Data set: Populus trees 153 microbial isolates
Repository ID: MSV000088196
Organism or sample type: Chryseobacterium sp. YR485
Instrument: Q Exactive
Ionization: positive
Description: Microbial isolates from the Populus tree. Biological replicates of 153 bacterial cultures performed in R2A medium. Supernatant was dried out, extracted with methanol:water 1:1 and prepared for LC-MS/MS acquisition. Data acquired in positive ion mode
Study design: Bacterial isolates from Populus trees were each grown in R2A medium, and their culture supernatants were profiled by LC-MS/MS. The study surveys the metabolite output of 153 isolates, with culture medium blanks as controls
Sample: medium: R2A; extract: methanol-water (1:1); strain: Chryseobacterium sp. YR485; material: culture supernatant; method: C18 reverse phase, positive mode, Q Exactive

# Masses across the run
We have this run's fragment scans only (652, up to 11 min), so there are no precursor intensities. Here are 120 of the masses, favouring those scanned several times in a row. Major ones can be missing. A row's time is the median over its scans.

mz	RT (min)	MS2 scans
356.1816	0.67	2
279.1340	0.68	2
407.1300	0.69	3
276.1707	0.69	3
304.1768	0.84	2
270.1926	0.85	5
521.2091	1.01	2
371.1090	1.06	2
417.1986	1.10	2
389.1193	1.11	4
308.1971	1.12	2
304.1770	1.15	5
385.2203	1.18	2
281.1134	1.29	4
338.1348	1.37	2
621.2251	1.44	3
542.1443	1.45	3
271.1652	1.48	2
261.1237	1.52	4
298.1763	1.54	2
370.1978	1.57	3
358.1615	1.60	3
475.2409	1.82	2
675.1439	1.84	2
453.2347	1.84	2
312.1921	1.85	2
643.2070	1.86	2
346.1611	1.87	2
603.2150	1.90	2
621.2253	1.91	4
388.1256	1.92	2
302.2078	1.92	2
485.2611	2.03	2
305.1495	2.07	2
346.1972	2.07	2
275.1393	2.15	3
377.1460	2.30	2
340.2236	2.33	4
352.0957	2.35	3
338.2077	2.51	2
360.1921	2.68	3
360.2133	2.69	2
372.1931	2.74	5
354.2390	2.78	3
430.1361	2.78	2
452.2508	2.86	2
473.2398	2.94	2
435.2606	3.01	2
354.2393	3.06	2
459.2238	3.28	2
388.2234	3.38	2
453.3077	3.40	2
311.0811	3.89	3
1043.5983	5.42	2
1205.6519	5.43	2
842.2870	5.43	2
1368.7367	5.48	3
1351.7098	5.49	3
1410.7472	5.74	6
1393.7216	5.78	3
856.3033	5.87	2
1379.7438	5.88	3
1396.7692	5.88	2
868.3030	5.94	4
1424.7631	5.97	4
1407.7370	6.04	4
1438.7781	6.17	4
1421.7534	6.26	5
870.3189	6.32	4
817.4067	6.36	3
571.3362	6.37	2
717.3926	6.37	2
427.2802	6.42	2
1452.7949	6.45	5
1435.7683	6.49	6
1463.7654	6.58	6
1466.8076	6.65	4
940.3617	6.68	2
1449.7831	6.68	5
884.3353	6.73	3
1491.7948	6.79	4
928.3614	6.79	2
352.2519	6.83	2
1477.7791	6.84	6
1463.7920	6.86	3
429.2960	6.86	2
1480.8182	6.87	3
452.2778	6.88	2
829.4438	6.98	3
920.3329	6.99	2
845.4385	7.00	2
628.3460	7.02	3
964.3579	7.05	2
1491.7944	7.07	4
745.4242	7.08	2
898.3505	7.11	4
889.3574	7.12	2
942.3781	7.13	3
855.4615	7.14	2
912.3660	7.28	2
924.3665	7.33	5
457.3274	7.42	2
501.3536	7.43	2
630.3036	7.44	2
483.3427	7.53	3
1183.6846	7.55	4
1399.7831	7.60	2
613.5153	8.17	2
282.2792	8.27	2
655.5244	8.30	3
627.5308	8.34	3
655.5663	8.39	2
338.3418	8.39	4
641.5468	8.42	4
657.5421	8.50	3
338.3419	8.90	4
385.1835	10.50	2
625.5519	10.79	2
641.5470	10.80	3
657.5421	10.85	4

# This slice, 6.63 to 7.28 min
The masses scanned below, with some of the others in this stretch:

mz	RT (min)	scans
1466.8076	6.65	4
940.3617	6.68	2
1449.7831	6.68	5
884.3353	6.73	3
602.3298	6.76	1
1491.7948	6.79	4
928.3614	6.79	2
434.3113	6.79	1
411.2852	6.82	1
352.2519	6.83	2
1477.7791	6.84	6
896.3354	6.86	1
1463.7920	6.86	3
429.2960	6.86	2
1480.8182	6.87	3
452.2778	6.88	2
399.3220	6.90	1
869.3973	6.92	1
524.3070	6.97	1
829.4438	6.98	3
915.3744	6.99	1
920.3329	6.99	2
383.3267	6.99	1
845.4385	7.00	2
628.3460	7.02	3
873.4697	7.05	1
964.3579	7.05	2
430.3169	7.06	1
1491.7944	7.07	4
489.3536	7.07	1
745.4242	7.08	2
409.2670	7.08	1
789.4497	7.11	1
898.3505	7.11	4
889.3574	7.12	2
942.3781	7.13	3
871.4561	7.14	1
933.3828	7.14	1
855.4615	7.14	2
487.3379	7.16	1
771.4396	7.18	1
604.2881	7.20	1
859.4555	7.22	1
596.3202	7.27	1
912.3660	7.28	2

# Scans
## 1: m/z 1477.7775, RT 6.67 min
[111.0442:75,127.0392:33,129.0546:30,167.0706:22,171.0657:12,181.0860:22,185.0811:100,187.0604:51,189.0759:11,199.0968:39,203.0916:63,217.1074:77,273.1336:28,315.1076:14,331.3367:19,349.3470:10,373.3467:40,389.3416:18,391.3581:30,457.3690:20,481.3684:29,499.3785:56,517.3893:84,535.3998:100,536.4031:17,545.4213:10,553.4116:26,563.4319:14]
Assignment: By mass alone: 129.0546 C6H9O3+, 127.0392 C6H7O3+, 111.0442 C6H7O2+.

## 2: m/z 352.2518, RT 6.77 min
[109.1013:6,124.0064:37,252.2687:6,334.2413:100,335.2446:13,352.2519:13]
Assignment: C17H38NO4S+; most likely C17H37NO4S as [M+H]+. No structure assigned. Likely class: Organic sulfonic acids and derivatives.
Assigned peaks:
109.1013 C8H13+
124.0064 C2H6NO3S+
252.2687 C17H34N+
334.2413 C17H36NO3S+
352.2519 C17H38NO4S+ precursor

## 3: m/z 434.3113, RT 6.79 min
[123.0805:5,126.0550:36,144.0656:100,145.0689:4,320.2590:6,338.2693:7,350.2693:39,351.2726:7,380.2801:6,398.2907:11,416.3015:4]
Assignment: C22H44NO7+; most likely C22H43NO7 as [M+H]+. No structure assigned.
Assigned peaks:
123.0805 C8H11O+
126.0550 C6H8NO2+
144.0656 C6H10NO3+
320.2590 C20H34NO2+
338.2693 C20H36NO3+
350.2693 C21H36NO3+
380.2801 C22H38NO4+
398.2907 C22H40NO5+
416.3015 C22H42NO6+

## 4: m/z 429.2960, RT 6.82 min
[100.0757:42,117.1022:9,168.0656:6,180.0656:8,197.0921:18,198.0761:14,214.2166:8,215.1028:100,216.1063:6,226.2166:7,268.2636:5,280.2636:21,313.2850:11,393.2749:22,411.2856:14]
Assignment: C22H41N2O6+; most likely C22H40N2O6 as [M+H]+. No structure assigned.
Assigned peaks:
100.0757 C5H10NO+
117.1022 C5H13N2O+
168.0656 C8H10NO3+
180.0656 C9H10NO3+
197.0921 C9H13N2O3+
198.0761 C9H12NO4+
214.2166 C13H28NO+
215.1028 C9H15N2O4+
226.2166 C14H28NO+
268.2636 C17H34NO+
280.2636 C18H34NO+
313.2850 C18H37N2O2+
393.2749 C22H37N2O4+
411.2856 C22H39N2O5+

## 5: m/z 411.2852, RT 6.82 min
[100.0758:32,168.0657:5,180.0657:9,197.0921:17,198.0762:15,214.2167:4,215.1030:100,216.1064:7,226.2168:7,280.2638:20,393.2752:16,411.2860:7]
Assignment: Comes out with scan 4, and together they fit one molecule, C22H40N2O6, as [M+H]+ there and [M+H-H2O]+ here. The ion is then C22H39N2O5+.
Assigned peaks:
100.0758 C5H10NO+
168.0657 C8H10NO3+
180.0657 C9H10NO3+
197.0921 C9H13N2O3+
198.0762 C9H12NO4+
214.2167 C13H28NO+
215.1030 C9H15N2O4+
226.2168 C14H28NO+
280.2638 C18H34NO+
393.2752 C22H37N2O4+
411.2860 C22H39N2O5+ precursor

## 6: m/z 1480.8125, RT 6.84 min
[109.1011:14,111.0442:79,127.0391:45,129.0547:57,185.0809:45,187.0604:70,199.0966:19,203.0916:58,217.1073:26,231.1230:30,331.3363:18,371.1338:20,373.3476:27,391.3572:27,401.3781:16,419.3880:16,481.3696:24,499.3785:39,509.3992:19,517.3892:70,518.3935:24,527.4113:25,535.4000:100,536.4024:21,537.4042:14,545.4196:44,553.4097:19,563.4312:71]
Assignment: By mass alone: 129.0547 C6H9O3+, 127.0391 C6H7O3+, 111.0442 C6H7O2+, 109.1011 C8H13+.

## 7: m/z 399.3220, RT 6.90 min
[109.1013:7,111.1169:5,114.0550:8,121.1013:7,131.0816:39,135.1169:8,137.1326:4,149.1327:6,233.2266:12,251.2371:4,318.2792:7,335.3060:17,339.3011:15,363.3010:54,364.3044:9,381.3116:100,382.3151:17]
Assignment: C22H43N2O4+; most likely C22H42N2O4 as [M+H]+. No structure assigned.
Assigned peaks:
109.1013 C8H13+
111.1169 C8H15+
114.0550 C5H8NO2+
121.1013 C9H13+
131.0816 C5H11N2O2+
135.1169 C10H15+
137.1326 C10H17+
149.1327 C11H17+
233.2266 C17H29+
251.2371 C17H31O+
318.2792 C21H36NO+
335.3060 C21H39N2O+
339.3011 C20H39N2O2+
363.3010 C22H39N2O2+
381.3116 C22H41N2O3+

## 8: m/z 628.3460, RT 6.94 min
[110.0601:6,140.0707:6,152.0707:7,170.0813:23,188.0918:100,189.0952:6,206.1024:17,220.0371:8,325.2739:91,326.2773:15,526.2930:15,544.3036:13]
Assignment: C28H55NO12P+; most likely C28H54NO12P as [M+H]+. No structure assigned. Likely class: Glycerophospholipids.
Assigned peaks:
110.0601 C6H8NO+
140.0707 C7H10NO2+
152.0707 C8H10NO2+
170.0813 C8H12NO3+
188.0918 C8H14NO4+
206.1024 C8H16NO5+
220.0371 C7H11NO5P+
325.2739 C20H37O3+
526.2930 C27H45NO7P+
544.3036 C27H47NO8P+

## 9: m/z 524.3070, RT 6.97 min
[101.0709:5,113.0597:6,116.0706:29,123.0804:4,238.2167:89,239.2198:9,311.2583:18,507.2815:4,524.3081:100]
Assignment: Ion formula probably C24H46NO11+.
Assigned peaks:
113.0597 C6H9O2+
116.0706 C5H10NO2+
123.0804 C8H11O+
238.2167 C15H28NO+
311.2583 C19H35O3+
507.2815 C24H43O11+
524.3081 C24H46NO11+ precursor

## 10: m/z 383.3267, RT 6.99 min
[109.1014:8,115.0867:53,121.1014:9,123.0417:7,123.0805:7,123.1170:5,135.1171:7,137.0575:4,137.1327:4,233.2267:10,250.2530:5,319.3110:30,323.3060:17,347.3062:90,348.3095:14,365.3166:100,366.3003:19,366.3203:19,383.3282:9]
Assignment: Likely the lipid FA 17:1 amide of ornithine (C22H42N2O3, [M+H]+).
Assigned peaks:
109.1014 C8H13+
115.0867 C5H11N2O+
121.1014 C9H13+
123.0805 C8H11O+
123.1170 C9H15+
135.1171 C10H15+
137.1327 C10H17+
233.2267 C17H29+
250.2530 C17H32N+
319.3110 C21H39N2+
323.3060 C20H39N2O+
347.3062 C22H39N2O+
365.3166 C22H41N2O2+
366.3003 C22H40NO3+
383.3282 C22H43N2O3+ precursor

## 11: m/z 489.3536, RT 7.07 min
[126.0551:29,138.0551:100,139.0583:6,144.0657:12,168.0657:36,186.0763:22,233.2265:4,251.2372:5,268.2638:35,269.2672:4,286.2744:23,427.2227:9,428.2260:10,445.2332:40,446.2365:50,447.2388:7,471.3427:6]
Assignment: Losses from the precursor: C8H13NO5 to 286.2744. By mass alone: 168.0657 C8H10NO3+, 144.0657 C6H10NO3+, 138.0551 C7H8NO2+, 126.0551 C6H8NO2+.

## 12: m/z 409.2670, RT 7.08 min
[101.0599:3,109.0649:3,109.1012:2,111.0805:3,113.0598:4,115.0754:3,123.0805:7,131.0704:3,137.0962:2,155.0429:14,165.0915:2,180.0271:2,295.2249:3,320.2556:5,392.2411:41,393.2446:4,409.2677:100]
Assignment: C20H38N2NaO5+; most likely C20H38N2O5 as [M+Na]+. No structure assigned.
Assigned peaks:
101.0599 C5H9O2+
109.0649 C7H9O+
109.1012 C8H13+
111.0805 C7H11O+
113.0598 C6H9O2+
115.0754 C6H11O2+
123.0805 C8H11O+
131.0704 C6H11O3+
137.0962 C9H13O+
155.0429 C4H8N2NaO3+
165.0915 C10H13O2+
180.0271 C6H7NNaO4+
295.2249 C16H32NaO3+
320.2556 C18H35NNaO2+
392.2411 C20H35NNaO5+
409.2677 C20H38N2NaO5+ precursor

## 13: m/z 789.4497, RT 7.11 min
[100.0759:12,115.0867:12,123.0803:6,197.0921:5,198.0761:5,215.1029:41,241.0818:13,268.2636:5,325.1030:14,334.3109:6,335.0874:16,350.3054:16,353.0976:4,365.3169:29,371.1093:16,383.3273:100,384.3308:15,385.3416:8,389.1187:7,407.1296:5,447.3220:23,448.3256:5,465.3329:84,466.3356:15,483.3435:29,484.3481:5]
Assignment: By mass alone: 123.0803 C8H11O+, 115.0867 C5H11N2O+, 100.0759 C5H10NO+.

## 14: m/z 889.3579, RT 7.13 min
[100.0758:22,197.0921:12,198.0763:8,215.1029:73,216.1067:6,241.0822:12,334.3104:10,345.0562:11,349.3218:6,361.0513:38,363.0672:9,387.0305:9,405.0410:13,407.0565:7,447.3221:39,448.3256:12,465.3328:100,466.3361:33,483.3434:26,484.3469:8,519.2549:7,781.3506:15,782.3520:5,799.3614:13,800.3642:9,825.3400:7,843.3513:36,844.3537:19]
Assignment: Losses from the precursor: CH2O2 to 843.3513. By mass alone: 100.0758 C5H10NO+.

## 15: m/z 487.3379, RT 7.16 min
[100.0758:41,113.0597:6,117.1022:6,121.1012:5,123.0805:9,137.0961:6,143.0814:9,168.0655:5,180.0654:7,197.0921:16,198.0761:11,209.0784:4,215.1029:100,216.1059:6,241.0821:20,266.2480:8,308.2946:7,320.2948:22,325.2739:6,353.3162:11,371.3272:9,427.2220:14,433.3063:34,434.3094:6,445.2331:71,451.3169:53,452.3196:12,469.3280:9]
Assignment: C25H47N2O7+; most likely C25H46N2O7 as [M+H]+. No structure assigned.
Assigned peaks:
100.0758 C5H10NO+
113.0597 C6H9O2+
117.1022 C5H13N2O+
121.1012 C9H13+
123.0805 C8H11O+
137.0961 C9H13O+
143.0814 C6H11N2O2+
168.0655 C8H10NO3+
180.0654 C9H10NO3+
197.0921 C9H13N2O3+
198.0761 C9H12NO4+
215.1029 C9H15N2O4+
241.0821 C10H13N2O5+
266.2480 C17H32NO+
308.2946 C20H38NO+
320.2948 C21H38NO+
325.2739 C20H37O3+
353.3162 C21H41N2O2+
371.3272 C21H43N2O3+
433.3063 C25H41N2O4+
451.3169 C25H43N2O5+
469.3280 C25H45N2O6+

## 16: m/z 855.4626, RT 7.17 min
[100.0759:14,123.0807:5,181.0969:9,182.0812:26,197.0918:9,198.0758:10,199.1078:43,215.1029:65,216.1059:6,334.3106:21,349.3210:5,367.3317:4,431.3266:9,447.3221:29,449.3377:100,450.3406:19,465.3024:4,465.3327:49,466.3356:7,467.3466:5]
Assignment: By mass alone: 123.0807 C8H11O+, 100.0759 C5H10NO+.

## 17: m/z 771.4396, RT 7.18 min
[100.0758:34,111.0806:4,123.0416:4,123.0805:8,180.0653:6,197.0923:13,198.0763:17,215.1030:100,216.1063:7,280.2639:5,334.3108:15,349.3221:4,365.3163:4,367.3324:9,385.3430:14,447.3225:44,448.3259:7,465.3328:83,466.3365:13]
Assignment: By mass alone: 123.0805 C8H11O+, 100.0758 C5H10NO+.

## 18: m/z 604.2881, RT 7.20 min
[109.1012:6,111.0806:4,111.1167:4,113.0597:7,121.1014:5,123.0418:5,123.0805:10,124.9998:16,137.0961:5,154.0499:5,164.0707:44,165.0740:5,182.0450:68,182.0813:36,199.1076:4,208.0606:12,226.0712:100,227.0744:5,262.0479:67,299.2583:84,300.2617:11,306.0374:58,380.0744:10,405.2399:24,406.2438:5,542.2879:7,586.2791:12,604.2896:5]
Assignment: Candidate ion formulas, none certain: C33H43NNaO8+, score 0.39. Losses from the precursor: H2O to 586.2791. By mass alone: 154.0499 C7H8NO3+, 137.0961 C9H13O+, 123.0805 C8H11O+, 113.0597 C6H9O2+, 109.1012 C8H13+.

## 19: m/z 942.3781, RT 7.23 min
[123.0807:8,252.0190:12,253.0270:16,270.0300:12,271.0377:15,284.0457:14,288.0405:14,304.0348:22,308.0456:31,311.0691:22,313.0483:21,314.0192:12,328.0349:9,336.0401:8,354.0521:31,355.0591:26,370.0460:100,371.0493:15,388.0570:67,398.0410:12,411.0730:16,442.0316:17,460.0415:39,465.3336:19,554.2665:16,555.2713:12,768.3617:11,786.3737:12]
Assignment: By mass alone: 123.0807 C8H11O+.

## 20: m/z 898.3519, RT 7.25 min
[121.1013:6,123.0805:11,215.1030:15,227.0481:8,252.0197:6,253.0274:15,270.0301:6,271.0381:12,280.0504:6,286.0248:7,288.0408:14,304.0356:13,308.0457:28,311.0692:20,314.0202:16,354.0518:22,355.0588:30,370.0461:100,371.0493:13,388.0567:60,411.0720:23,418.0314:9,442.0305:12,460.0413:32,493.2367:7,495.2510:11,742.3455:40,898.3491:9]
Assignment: By mass alone: 123.0805 C8H11O+, 121.1013 C9H13+.

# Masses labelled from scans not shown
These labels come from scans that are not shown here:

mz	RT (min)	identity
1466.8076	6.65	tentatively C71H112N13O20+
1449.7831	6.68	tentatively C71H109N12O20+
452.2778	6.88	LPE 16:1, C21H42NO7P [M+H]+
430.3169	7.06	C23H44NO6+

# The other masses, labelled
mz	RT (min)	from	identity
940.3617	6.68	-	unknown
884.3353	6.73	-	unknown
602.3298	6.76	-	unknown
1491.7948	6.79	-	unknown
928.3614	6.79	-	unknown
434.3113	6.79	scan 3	probably C22H43NO7 [M+H]+
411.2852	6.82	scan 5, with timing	probably [M+H-H2O]+ of the molecule that gives 429.2960 (C22H40N2O6)
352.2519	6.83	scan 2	probably C17H37NO4S [M+H]+
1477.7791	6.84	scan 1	unknown
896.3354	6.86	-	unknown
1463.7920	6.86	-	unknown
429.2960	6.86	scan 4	probably C22H40N2O6 [M+H]+
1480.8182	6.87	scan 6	unknown
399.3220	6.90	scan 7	probably C22H42N2O4 [M+H]+
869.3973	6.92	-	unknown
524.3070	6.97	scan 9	tentatively C24H46NO11+
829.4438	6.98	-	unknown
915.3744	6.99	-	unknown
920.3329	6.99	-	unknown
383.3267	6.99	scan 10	likely FA 17:1 amide of ornithine, C22H42N2O3 [M+H]+
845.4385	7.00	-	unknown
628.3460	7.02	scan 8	probably C28H54NO12P [M+H]+
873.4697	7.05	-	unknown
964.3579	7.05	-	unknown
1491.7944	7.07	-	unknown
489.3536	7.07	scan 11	unknown
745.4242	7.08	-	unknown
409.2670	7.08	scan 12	probably C20H38N2O5 [M+Na]+
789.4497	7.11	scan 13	unknown
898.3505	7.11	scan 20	unknown
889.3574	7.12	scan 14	unknown
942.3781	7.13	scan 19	unknown
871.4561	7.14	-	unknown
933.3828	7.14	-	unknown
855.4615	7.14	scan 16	unknown
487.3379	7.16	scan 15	probably C25H46N2O7 [M+H]+
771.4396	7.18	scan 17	unknown
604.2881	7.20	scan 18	unknown
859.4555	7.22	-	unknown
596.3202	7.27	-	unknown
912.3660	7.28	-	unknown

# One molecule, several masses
- At 6.86 min, 2 masses probably come from one molecule, C22H40N2O6: 429.2960 [M+H]+ and 411.2852 [M+H-H2O]+.